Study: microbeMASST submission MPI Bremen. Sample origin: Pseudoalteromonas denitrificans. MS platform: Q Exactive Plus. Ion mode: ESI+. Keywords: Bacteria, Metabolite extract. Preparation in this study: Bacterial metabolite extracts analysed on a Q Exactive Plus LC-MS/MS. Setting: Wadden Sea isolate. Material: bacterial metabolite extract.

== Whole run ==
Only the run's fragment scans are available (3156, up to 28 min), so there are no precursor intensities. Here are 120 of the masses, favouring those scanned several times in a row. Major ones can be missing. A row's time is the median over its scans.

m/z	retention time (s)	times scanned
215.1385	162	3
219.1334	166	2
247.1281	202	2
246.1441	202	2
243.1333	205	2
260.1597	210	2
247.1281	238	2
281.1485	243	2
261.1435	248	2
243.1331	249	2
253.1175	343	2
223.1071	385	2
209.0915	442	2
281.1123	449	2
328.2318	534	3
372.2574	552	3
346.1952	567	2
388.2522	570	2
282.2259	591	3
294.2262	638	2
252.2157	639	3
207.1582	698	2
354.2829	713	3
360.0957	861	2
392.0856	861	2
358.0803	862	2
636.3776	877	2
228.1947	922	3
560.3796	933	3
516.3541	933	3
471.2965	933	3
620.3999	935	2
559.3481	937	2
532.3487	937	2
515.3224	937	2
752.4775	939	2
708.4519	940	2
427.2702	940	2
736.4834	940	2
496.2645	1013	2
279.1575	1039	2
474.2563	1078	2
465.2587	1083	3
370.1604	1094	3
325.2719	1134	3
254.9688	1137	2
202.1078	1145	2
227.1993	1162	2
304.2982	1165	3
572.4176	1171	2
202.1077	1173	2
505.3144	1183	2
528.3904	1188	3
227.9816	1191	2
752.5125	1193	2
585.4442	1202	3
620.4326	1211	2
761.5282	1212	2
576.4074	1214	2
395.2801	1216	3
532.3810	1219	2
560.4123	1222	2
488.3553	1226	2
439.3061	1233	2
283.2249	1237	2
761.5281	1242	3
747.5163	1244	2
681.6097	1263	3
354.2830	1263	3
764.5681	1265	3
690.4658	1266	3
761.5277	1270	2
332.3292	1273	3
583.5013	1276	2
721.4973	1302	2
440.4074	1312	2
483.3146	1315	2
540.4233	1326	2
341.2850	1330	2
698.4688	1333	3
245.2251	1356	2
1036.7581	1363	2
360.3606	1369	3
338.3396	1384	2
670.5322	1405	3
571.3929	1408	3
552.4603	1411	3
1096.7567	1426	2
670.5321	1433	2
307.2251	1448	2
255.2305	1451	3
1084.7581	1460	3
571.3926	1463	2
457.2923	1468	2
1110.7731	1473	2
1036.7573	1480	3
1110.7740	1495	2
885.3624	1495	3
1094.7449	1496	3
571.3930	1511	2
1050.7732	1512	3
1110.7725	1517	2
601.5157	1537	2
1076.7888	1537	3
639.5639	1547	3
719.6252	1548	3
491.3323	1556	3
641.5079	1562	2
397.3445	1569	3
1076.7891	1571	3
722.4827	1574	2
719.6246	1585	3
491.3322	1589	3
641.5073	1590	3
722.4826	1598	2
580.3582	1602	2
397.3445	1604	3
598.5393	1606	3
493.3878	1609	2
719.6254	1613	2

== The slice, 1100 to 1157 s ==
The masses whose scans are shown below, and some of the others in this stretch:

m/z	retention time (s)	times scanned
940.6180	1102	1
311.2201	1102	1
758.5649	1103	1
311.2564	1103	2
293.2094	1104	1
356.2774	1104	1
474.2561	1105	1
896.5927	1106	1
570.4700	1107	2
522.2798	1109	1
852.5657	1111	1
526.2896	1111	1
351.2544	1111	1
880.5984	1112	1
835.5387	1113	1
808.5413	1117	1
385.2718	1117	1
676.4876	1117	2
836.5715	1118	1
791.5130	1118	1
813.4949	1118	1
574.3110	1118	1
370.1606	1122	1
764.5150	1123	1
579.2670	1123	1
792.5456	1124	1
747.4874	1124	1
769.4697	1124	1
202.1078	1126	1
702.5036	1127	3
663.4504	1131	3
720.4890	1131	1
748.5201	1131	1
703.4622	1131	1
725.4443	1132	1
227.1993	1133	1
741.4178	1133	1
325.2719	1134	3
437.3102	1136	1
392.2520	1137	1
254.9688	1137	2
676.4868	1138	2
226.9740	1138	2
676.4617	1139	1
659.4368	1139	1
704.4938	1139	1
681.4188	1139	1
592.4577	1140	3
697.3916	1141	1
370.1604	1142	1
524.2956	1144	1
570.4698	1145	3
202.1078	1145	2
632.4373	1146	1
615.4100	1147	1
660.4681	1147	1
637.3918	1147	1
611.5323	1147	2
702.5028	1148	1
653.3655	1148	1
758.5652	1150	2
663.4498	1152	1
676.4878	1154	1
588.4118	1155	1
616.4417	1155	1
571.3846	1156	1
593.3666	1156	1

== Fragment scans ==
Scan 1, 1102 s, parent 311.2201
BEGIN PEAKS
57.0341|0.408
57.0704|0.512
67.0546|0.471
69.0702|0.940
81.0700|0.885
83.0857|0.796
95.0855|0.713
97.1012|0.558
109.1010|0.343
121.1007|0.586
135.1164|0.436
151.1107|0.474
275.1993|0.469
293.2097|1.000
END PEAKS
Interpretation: Assigned product ions: 293.2097 C18H29O3+, 83.0857 C6H11+, 81.0700 C6H9+, 69.0702 C5H9+. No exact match. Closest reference: 8-hydroxy-8-(3-octyloxiran-2-yl)octanoic acid, CCCCCCCCC1OC1C(O)CCCCCCC(=O)O ([M+H-H2O]+ 297.2424), shifted by +13.9793 (+O -H2). Ion formula C18H31O4+. Most simply CH2 oxidized to a carbonyl, position undetermined. Treat the relationship as a lead only.

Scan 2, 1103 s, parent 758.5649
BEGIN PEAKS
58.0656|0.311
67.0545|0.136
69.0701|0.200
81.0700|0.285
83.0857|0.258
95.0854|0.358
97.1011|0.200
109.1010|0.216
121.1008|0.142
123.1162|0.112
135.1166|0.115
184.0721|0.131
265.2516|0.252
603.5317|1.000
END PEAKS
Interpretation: Peaks explained: 603.5317 C39H71O4+, 265.2516 C18H33O+, 95.0854 C7H11+, 83.0857 C6H11+, 81.0700 C6H9+, 58.0656 C3H8N+. Likely formula C42H80NO8P ([M+H]+, ion C42H81NO8P+). Confidence 0.98.

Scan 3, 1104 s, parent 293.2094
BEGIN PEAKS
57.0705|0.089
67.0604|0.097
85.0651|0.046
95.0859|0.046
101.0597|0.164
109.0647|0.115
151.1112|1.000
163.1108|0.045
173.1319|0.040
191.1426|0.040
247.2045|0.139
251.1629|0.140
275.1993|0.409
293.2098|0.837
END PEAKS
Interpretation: Ion formula C18H29O3+; adduct and structure open. Confidence 0.99.

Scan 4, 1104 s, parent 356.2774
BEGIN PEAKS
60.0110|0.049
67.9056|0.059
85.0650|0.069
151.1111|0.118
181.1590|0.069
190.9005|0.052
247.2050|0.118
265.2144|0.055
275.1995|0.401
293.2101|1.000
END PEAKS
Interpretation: Fragments: 293.2101 C18H29O3+, 275.1995 C18H27O2+, 247.2050 C17H27O+. Ion formula C20H38NO4+; adduct and structure open. Confidence 0.98.

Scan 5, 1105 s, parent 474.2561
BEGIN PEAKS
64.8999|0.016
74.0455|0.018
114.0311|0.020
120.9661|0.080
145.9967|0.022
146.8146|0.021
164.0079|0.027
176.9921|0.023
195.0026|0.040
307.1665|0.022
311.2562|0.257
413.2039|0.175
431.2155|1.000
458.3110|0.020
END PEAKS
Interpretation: Peaks explained: 431.2155 C19H37NaO7P+, 413.2039 C19H35NaO6P+, 195.0026 C3H9NaO6P+. Tentatively the lipid LPE 16:1 (C21H42NO7P, [M+Na]+). Confidence 0.52.

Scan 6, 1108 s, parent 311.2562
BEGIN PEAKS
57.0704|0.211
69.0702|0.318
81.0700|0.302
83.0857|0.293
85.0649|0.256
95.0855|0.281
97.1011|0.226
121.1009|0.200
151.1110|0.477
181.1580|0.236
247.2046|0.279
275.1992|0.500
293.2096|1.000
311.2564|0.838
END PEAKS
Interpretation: Assigned ions: 247.2046 C17H27O+, 151.1110 C10H15O+, 95.0855 C7H11+, 83.0857 C6H11+, 81.0700 C6H9+, 69.0702 C5H9+. Ion formula C19H35O3+; adduct and structure open. Confidence 0.99.

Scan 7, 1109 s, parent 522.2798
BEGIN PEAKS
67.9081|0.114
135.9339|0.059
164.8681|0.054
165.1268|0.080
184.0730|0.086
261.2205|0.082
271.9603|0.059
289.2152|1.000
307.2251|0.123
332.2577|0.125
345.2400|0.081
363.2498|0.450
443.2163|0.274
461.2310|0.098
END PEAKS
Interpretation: Peaks explained: 461.2310 C22H38O8P+, 332.2577 C21H34NO2+, 307.2251 C19H31O3+, 289.2152 C19H29O2+, 261.2205 C18H29O+, 184.0730 C5H15NO4P+. Likely formula C24H44NO9P ([M+H]+, ion C24H45NO9P+). Confidence 0.91.

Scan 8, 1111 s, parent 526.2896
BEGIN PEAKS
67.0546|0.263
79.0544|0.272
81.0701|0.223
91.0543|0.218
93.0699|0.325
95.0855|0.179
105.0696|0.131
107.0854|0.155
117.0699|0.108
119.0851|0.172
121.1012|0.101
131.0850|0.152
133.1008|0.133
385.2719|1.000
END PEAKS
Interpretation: Fragment formulas: 93.0699 C7H9+, 79.0544 C6H7+. lysophosphatidylethanolamine; LPE 22:6; C27H44NO7P; [M+H]+.

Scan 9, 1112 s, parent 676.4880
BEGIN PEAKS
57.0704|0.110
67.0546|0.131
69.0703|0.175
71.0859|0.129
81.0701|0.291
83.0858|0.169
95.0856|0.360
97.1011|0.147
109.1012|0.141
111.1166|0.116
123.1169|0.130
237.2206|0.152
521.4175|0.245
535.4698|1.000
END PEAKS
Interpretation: Fragment formulas: 535.4698 C34H63O4+, 521.4175 C32H57O5+, 95.0856 C7H11+, 83.0858 C6H11+, 81.0701 C6H9+, 69.0703 C5H9+. Ion formula C36H71NO8P+; adduct and structure open. Confidence 1.00.

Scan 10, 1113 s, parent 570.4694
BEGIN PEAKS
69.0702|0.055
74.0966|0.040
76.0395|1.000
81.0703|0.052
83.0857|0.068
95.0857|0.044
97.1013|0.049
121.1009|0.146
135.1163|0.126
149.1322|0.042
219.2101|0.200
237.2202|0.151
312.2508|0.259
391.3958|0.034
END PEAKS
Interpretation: Assigned ions: 237.2202 C16H29O+, 219.2101 C16H27+, 135.1163 C10H15+, 121.1009 C9H13+, 83.0857 C6H11+, 76.0395 C2H6NO2+. Tentative composition C33H64NO6+. Confidence 0.80.

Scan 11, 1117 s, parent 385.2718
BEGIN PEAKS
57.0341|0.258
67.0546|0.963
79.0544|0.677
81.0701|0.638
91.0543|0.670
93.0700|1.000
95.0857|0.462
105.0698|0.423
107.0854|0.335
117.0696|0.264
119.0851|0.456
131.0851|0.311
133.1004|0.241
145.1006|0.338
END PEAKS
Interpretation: Fragments: 93.0700 C7H9+, 91.0543 C7H7+, 79.0544 C6H7+, 67.0546 C5H7+. Ion formula C25H37O3+; adduct and structure open. Confidence 0.99.

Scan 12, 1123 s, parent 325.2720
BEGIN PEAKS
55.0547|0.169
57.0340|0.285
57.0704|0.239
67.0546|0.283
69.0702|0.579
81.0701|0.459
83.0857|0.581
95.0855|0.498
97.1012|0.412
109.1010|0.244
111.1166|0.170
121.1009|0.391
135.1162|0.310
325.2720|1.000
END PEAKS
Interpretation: Likely formula C20H38O4 ([M+H-H2O]+, ion C20H37O3+). Confidence 0.91. Likely class: Glycerolipids.

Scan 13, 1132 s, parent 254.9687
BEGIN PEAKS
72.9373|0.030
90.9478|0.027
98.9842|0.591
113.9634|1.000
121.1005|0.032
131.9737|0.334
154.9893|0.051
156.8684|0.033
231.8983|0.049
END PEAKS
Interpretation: Likely inorganic or metal-containing ion. Confidence 0.80.

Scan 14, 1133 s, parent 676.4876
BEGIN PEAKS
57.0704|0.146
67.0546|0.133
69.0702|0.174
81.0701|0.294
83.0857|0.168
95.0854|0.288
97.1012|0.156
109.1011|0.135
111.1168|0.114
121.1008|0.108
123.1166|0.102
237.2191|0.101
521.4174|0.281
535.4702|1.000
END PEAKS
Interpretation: Ion formula C36H71NO8P+; adduct and structure open. Confidence 1.00.

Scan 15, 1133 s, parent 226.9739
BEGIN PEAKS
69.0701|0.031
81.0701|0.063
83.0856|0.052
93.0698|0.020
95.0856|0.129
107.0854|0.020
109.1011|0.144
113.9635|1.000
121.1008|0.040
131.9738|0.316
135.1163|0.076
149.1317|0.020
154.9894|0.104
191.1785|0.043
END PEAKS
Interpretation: Probably not a sample metabolite as such: iron adduct ion, FeC6H7N2O4+. Confidence 0.68.

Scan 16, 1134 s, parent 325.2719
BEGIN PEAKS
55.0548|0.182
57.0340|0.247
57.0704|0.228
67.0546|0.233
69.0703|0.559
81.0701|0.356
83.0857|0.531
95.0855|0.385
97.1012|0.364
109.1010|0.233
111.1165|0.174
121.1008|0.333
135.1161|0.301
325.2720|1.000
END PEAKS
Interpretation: Assigned product ions: 83.0857 C6H11+, 69.0703 C5H9+. Likely formula C20H38O4 ([M+H-H2O]+, ion C20H37O3+). Confidence 0.91. Likely class: Glycerolipids.

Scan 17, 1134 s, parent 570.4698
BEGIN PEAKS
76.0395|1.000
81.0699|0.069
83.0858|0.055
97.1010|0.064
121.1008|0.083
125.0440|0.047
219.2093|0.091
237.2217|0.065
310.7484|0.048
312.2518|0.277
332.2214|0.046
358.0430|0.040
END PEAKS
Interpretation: Fragments: 312.2518 C18H34NO3+, 121.1008 C9H13+, 81.0699 C6H9+, 76.0395 C2H6NO2+. Ion formula C33H64NO6+; adduct and structure open. Confidence 0.94. Likely class: Carboxylic acids and derivatives.

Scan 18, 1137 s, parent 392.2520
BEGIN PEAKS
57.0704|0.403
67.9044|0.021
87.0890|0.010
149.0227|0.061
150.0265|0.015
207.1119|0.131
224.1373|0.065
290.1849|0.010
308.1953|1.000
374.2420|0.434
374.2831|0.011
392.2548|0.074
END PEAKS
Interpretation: Peaks explained: 374.2420 C21H32N3O3+, 308.1953 C16H26N3O3+, 57.0704 C4H9+. Tentative composition C21H34N3O4+. Confidence 0.75.

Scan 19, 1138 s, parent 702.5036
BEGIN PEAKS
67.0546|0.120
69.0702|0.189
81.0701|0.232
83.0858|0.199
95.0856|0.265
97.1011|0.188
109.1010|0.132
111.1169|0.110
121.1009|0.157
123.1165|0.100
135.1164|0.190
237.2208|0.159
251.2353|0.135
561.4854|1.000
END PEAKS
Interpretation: [M+H]+ of PE 33:2, C38H72NO8P (rule-based lipid annotation). Only the total of carbons and double bonds is known.

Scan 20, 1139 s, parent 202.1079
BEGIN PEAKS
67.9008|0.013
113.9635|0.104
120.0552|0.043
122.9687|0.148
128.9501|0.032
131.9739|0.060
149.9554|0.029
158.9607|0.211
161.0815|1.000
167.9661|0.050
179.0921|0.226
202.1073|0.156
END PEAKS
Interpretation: Peaks explained: 161.0815 C8H9N4+, 120.0552 C6H6N3+. Ion formula C10H12N5+; adduct and structure open. Confidence 0.98.

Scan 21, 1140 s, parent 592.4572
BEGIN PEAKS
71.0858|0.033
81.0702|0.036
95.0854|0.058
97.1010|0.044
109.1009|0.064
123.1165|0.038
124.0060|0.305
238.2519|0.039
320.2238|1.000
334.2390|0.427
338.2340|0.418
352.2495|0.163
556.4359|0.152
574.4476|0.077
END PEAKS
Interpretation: Assigned ions: 338.2340 C16H36NO4S+, 334.2390 C17H36NO3S+, 320.2238 C16H34NO3S+. Likely formula C32H65NO6S ([M+H]+, ion C32H66NO6S+). Confidence 0.91. Likely class: Fatty Acyls.
Structure candidates for C32H65NO6S [M+H]+, most likely first:
0.10 CCCCCCCCCCCCCCC(O)C(=O)NC(CS(=O)(=O)O)C(O)CCCCCCCCCCCCC
0.90 none of these

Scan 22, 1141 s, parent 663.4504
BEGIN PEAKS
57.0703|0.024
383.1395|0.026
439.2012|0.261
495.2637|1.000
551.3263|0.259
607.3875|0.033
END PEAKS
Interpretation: Fragment formulas: 495.2637 C30H40O4P+, 439.2012 C26H32O4P+. Tris(2,4-di-tert-butylphenyl)phosphate, C42H63O4P, [M+H]+, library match (level 2). SMILES CC(C)(C)c1ccc(OP(=O)(Oc2ccc(C(C)(C)C)cc2C(C)(C)C)Oc2ccc(C(C)(C)C)cc2C(C)(C)C)c(C(C)(C)C)c1 Stereochemistry is not determined. Belongs to Organic acids and derivatives > Organic phosphoric acids and derivatives.

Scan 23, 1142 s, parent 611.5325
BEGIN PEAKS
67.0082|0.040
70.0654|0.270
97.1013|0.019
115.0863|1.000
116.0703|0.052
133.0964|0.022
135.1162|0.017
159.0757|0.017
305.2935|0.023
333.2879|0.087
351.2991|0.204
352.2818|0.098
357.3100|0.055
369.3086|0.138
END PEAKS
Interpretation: Assigned ions: 351.2991 C21H39N2O2+, 333.2879 C21H37N2O+, 115.0863 C5H11N2O+, 70.0654 C4H8N+. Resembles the [M+H]+ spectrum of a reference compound (CCCCCCCCCCCCCCC(=O)OC(CCCCCCC)CCCCCCC(=O)NC(CCCN)C(=O)O, m/z 597.5201); the precursor differs by +CH2. Ion C36H71N2O5+, neutral C36H70N2O5. Suggests one more CH2 (methylated form or homolog). The formula is firmer than the structure.

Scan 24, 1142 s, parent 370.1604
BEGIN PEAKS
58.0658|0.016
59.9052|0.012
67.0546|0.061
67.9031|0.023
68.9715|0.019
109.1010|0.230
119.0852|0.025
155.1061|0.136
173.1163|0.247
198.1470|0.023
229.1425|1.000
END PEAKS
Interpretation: Peaks explained: 229.1425 C12H21O4+, 173.1163 C9H17O3+, 155.1061 C9H15O2+, 109.1010 C8H13+, 67.0546 C5H7+. Ion formula C14H29NO8P+; adduct and structure open. Confidence 0.99.

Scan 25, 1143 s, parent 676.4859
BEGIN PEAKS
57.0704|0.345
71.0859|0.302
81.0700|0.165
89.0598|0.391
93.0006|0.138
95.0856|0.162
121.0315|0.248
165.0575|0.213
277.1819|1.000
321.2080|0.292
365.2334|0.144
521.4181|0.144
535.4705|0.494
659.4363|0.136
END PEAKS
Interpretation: Assigned ions: 535.4705 C34H63O4+, 81.0700 C6H9+, 71.0859 C5H11+, 57.0704 C4H9+. [M+H]+ of PE 31:1, C36H70NO8P (rule-based lipid annotation). Only the total of carbons and double bonds is known.

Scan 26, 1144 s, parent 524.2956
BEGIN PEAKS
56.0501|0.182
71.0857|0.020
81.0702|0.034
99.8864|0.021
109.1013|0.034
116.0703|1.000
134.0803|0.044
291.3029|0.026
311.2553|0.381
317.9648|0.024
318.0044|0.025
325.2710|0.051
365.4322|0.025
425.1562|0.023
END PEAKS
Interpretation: Fragments with one fitting formula: 116.0703 C5H10NO2+, 56.0501 C3H6N+. Ranked ion formulas (unconfirmed): C29H43NNaO6+ 0.12. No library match.

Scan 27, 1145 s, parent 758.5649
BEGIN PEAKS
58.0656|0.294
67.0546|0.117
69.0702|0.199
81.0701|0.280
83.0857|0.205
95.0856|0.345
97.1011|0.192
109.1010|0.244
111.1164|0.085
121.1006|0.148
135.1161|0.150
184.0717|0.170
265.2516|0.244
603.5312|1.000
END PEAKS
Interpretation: Peaks explained: 603.5312 C39H71O4+, 95.0856 C7H11+. Likely formula C42H80NO8P ([M+H]+, ion C42H81NO8P+). Confidence 0.98.

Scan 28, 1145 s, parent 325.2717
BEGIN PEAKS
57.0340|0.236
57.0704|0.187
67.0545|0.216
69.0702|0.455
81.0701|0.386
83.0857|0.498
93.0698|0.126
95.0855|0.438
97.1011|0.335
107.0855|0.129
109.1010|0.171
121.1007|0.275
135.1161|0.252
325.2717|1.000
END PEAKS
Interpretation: Assigned product ions: 95.0855 C7H11+, 83.0857 C6H11+, 81.0701 C6H9+, 69.0702 C5H9+. Likely formula C20H38O4 ([M+H-H2O]+, ion C20H37O3+). Confidence 0.91. Likely class: Glycerolipids.

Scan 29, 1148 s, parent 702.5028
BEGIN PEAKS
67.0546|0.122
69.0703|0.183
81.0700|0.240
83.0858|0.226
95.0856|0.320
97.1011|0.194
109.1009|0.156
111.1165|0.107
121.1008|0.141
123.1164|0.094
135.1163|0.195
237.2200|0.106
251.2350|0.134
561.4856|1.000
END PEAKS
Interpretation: Assigned product ions: 561.4856 C36H65O4+, 135.1163 C10H15+, 97.1011 C7H13+, 95.0856 C7H11+, 83.0858 C6H11+, 81.0700 C6H9+. Level 3: PE 33:2 | C38H72NO8P | [M+H]+.

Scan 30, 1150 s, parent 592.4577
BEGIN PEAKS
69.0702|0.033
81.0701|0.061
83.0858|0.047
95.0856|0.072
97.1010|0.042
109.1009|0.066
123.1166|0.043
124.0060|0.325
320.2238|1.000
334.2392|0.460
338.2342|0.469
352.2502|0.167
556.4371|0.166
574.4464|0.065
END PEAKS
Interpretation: Fragment formulas: 338.2342 C16H36NO4S+, 334.2392 C17H36NO3S+, 320.2238 C16H34NO3S+, 124.0060 C2H6NO3S+. Likely formula C32H65NO6S ([M+H]+, ion C32H66NO6S+). Confidence 0.91. Likely class: Fatty Acyls.
Structure candidates for C32H65NO6S [M+H]+, most likely first:
0.23 CC(C)CCCCCCCCCCCC(O)C(CS(=O)(=O)O)NC(=O)C(O)CCCCCCCCCCC(C)C
0.03 CCCCCCCCCCCCCCC(O)C(CS(=O)(=O)O)NC(=O)C(O)CCCCCCCCCCCCC
0.74 none of these

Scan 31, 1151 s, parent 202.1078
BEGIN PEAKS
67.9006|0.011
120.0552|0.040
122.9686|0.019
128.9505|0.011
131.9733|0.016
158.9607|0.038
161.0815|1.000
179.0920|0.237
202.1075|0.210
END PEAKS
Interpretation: Assigned product ions: 161.0815 C8H9N4+, 120.0552 C6H6N3+. Ion formula C10H12N5+; adduct and structure open. Confidence 0.99.

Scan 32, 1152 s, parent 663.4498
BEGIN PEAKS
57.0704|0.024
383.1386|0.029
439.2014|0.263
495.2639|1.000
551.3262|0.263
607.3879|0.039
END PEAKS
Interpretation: Peaks explained: 551.3262 C34H48O4P+, 495.2639 C30H40O4P+. [M+H]+ of Tris(2,4-di-tert-butylphenyl)phosphate (C42H63O4P); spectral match. CC(C)(C)c1ccc(OP(=O)(Oc2ccc(C(C)(C)C)cc2C(C)(C)C)Oc2ccc(C(C)(C)C)cc2C(C)(C)C)c(C(C)(C)C)c1 Stereochemistry is not determined.

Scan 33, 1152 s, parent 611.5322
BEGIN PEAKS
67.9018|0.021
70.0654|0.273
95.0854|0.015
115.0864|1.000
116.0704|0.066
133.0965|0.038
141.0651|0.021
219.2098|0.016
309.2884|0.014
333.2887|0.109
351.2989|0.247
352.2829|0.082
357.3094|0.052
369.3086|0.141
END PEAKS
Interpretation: Assigned product ions: 115.0864 C5H11N2O+, 70.0654 C4H8N+. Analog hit: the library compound | CCCCCCCCCCCCCCC(=O)OC(CCCCCCC)CCCCCCC(=O)NC(CCCN)C(=O)O | [M+H]+ | delta +14.0157 | +CH2. That gives C36H70N2O5 ([M+H]+). Likely change: one more CH2 (methylated form or homolog). The scaffold is a hypothesis.

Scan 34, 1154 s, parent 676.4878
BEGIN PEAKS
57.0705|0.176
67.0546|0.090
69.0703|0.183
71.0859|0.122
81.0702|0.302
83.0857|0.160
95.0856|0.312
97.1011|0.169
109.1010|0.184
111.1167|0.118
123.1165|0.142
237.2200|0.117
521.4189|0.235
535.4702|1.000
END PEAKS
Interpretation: Fragments: 535.4702 C34H63O4+, 521.4189 C32H57O5+, 109.1010 C8H13+, 95.0856 C7H11+, 81.0702 C6H9+, 69.0703 C5H9+. [M+H]+ of PE 31:1, C36H70NO8P (rule-based lipid annotation).

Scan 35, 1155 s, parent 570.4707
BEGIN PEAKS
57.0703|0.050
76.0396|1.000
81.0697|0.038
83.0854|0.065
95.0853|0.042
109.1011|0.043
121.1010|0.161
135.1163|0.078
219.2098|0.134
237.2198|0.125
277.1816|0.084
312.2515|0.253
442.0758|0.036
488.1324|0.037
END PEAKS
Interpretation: Assigned product ions: 312.2515 C18H34NO3+, 76.0396 C2H6NO2+. Likely formula C33H63NO6 ([M+H]+, ion C33H64NO6+). Confidence 0.86. Likely class: Carboxylic acids and derivatives.
Structure candidates for C33H63NO6 [M+H]+, most likely first:
0.20 CC(C)CCCCCCCCCCC(CC(=O)NCC(=O)O)OC(=O)CC(O)CCCCCCCCCC(C)C (in silico)
0.80 none of these

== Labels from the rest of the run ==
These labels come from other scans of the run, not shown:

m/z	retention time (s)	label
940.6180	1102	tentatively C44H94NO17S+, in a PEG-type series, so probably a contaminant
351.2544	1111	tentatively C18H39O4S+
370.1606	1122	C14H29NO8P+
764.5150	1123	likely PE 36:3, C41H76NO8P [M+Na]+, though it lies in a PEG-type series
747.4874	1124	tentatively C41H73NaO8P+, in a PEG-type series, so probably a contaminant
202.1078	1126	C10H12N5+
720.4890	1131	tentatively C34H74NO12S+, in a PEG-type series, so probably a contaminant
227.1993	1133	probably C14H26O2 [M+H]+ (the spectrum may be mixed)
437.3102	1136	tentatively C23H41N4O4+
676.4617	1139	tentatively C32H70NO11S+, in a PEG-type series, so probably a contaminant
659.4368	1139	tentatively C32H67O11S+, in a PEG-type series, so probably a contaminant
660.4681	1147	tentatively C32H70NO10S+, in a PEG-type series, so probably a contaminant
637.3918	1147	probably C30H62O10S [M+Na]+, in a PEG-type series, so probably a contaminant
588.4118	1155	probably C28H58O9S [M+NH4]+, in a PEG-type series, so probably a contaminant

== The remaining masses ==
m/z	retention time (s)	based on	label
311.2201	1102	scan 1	C18H31O4+
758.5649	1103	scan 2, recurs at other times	probably C42H80NO8P [M+H]+ (perhaps background, or a peak's tail)
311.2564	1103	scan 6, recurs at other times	C19H35O3+ (perhaps background, or a peak's tail)
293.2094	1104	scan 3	C18H29O3+
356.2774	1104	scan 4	C20H38NO4+
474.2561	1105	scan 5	tentatively LPE 16:1, C21H42NO7P [M+Na]+
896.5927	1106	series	likely an ethoxylated polymer, one of a series 44.026 Da apart in neutral mass
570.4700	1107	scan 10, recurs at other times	tentatively C33H64NO6+ (perhaps background, or a peak's tail)
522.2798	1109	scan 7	probably C24H44NO9P [M+H]+
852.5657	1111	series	likely an ethoxylated polymer, one of a series 44.026 Da apart in neutral mass
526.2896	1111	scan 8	LPE 22:6, C27H44NO7P [M+H]+
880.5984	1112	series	likely an ethoxylated polymer, one of a series 44.026 Da apart in neutral mass
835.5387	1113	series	likely an ethoxylated polymer, one of a series 44.026 Da apart in neutral mass
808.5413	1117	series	likely an ethoxylated polymer, one of a series 44.026 Da apart in neutral mass
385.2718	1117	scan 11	C25H37O3+
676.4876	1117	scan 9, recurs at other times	C36H71NO8P+ (perhaps background, or a peak's tail)
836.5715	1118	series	likely an ethoxylated polymer, one of a series 44.026 Da apart in neutral mass
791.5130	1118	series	likely an ethoxylated polymer, one of a series 44.026 Da apart in neutral mass
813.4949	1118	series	likely an ethoxylated polymer, one of a series 44.026 Da apart in neutral mass
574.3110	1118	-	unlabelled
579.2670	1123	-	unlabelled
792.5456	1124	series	likely an ethoxylated polymer, one of a series 44.026 Da apart in neutral mass
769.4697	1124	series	likely an ethoxylated polymer, one of a series 44.026 Da apart in neutral mass
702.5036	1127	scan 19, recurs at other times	PE 33:2, C38H72NO8P [M+H]+ (perhaps background, or a peak's tail)
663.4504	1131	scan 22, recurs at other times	putatively Tris(2,4-di-tert-butylphenyl)phosphate, C42H63O4P [M+H]+, usually a lab contaminant (perhaps background, or a peak's tail)
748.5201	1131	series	likely an ethoxylated polymer, one of a series 44.026 Da apart in neutral mass
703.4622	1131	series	likely an ethoxylated polymer, one of a series 44.026 Da apart in neutral mass
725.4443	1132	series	likely an ethoxylated polymer, one of a series 44.026 Da apart in neutral mass
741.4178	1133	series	likely an ethoxylated polymer, one of a series 44.026 Da apart in neutral mass
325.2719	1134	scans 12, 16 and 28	probably C20H38O4 [M+H-H2O]+
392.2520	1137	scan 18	tentatively C21H34N3O4+
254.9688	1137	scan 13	probably an inorganic or metal-containing ion
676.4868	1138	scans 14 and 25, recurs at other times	PE 31:1, C36H70NO8P [M+H]+ (perhaps background, or a peak's tail)
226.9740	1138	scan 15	probably an iron adduct ion
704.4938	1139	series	likely an ethoxylated polymer, one of a series 44.026 Da apart in neutral mass
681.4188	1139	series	likely an ethoxylated polymer, one of a series 44.026 Da apart in neutral mass
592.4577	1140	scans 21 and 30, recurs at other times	probably C32H65NO6S [M+H]+ (perhaps background, or a peak's tail)
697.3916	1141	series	likely an ethoxylated polymer, one of a series 44.026 Da apart in neutral mass
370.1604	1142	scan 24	C14H29NO8P+
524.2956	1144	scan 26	unlabelled
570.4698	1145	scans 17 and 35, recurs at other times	probably C33H63NO6 [M+H]+ (perhaps background, or a peak's tail)
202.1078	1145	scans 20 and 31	C10H12N5+
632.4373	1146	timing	probably [M+NH4]+ of the molecule that gives 637.3918 (C30H62O10S), in a PEG-type series, so probably a contaminant
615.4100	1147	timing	probably [M+H]+ of the molecule that gives 637.3918 (C30H62O10S), in a PEG-type series, so probably a contaminant
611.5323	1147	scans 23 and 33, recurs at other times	probably C36H70N2O5 [M+H]+ (perhaps background, or a peak's tail)
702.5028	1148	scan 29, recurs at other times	PE 33:2, C38H72NO8P [M+H]+ (perhaps background, or a peak's tail)
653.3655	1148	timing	probably [M+K]+ of the molecule that gives 637.3918 (C30H62O10S), in a PEG-type series, so probably a contaminant
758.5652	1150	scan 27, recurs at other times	probably C42H80NO8P [M+H]+ (perhaps background, or a peak's tail)
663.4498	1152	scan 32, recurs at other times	putatively Tris(2,4-di-tert-butylphenyl)phosphate, C42H63O4P [M+H]+, usually a lab contaminant (perhaps background, or a peak's tail)
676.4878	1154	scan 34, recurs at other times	PE 31:1, C36H70NO8P [M+H]+ (perhaps background, or a peak's tail)
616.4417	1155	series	likely an ethoxylated polymer, one of a series 44.026 Da apart in neutral mass
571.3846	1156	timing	probably [M+H]+ of the molecule that gives 588.4118 (C28H58O9S), in a PEG-type series, so probably a contaminant
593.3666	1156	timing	probably [M+Na]+ of the molecule that gives 588.4118 (C28H58O9S), in a PEG-type series, so probably a contaminant

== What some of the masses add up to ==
- At 1147 s, 4 masses probably come from one molecule, C30H62O10S, in a PEG-type series, so probably a contaminant: 637.3918 [M+Na]+, 615.4100 [M+H]+, 632.4373 [M+NH4]+ and 653.3655 [M+K]+.
- At 1155 s, 3 masses probably come from one molecule, C28H58O9S, in a PEG-type series, so probably a contaminant: 588.4118 [M+NH4]+, 571.3846 [M+H]+ and 593.3666 [M+Na]+.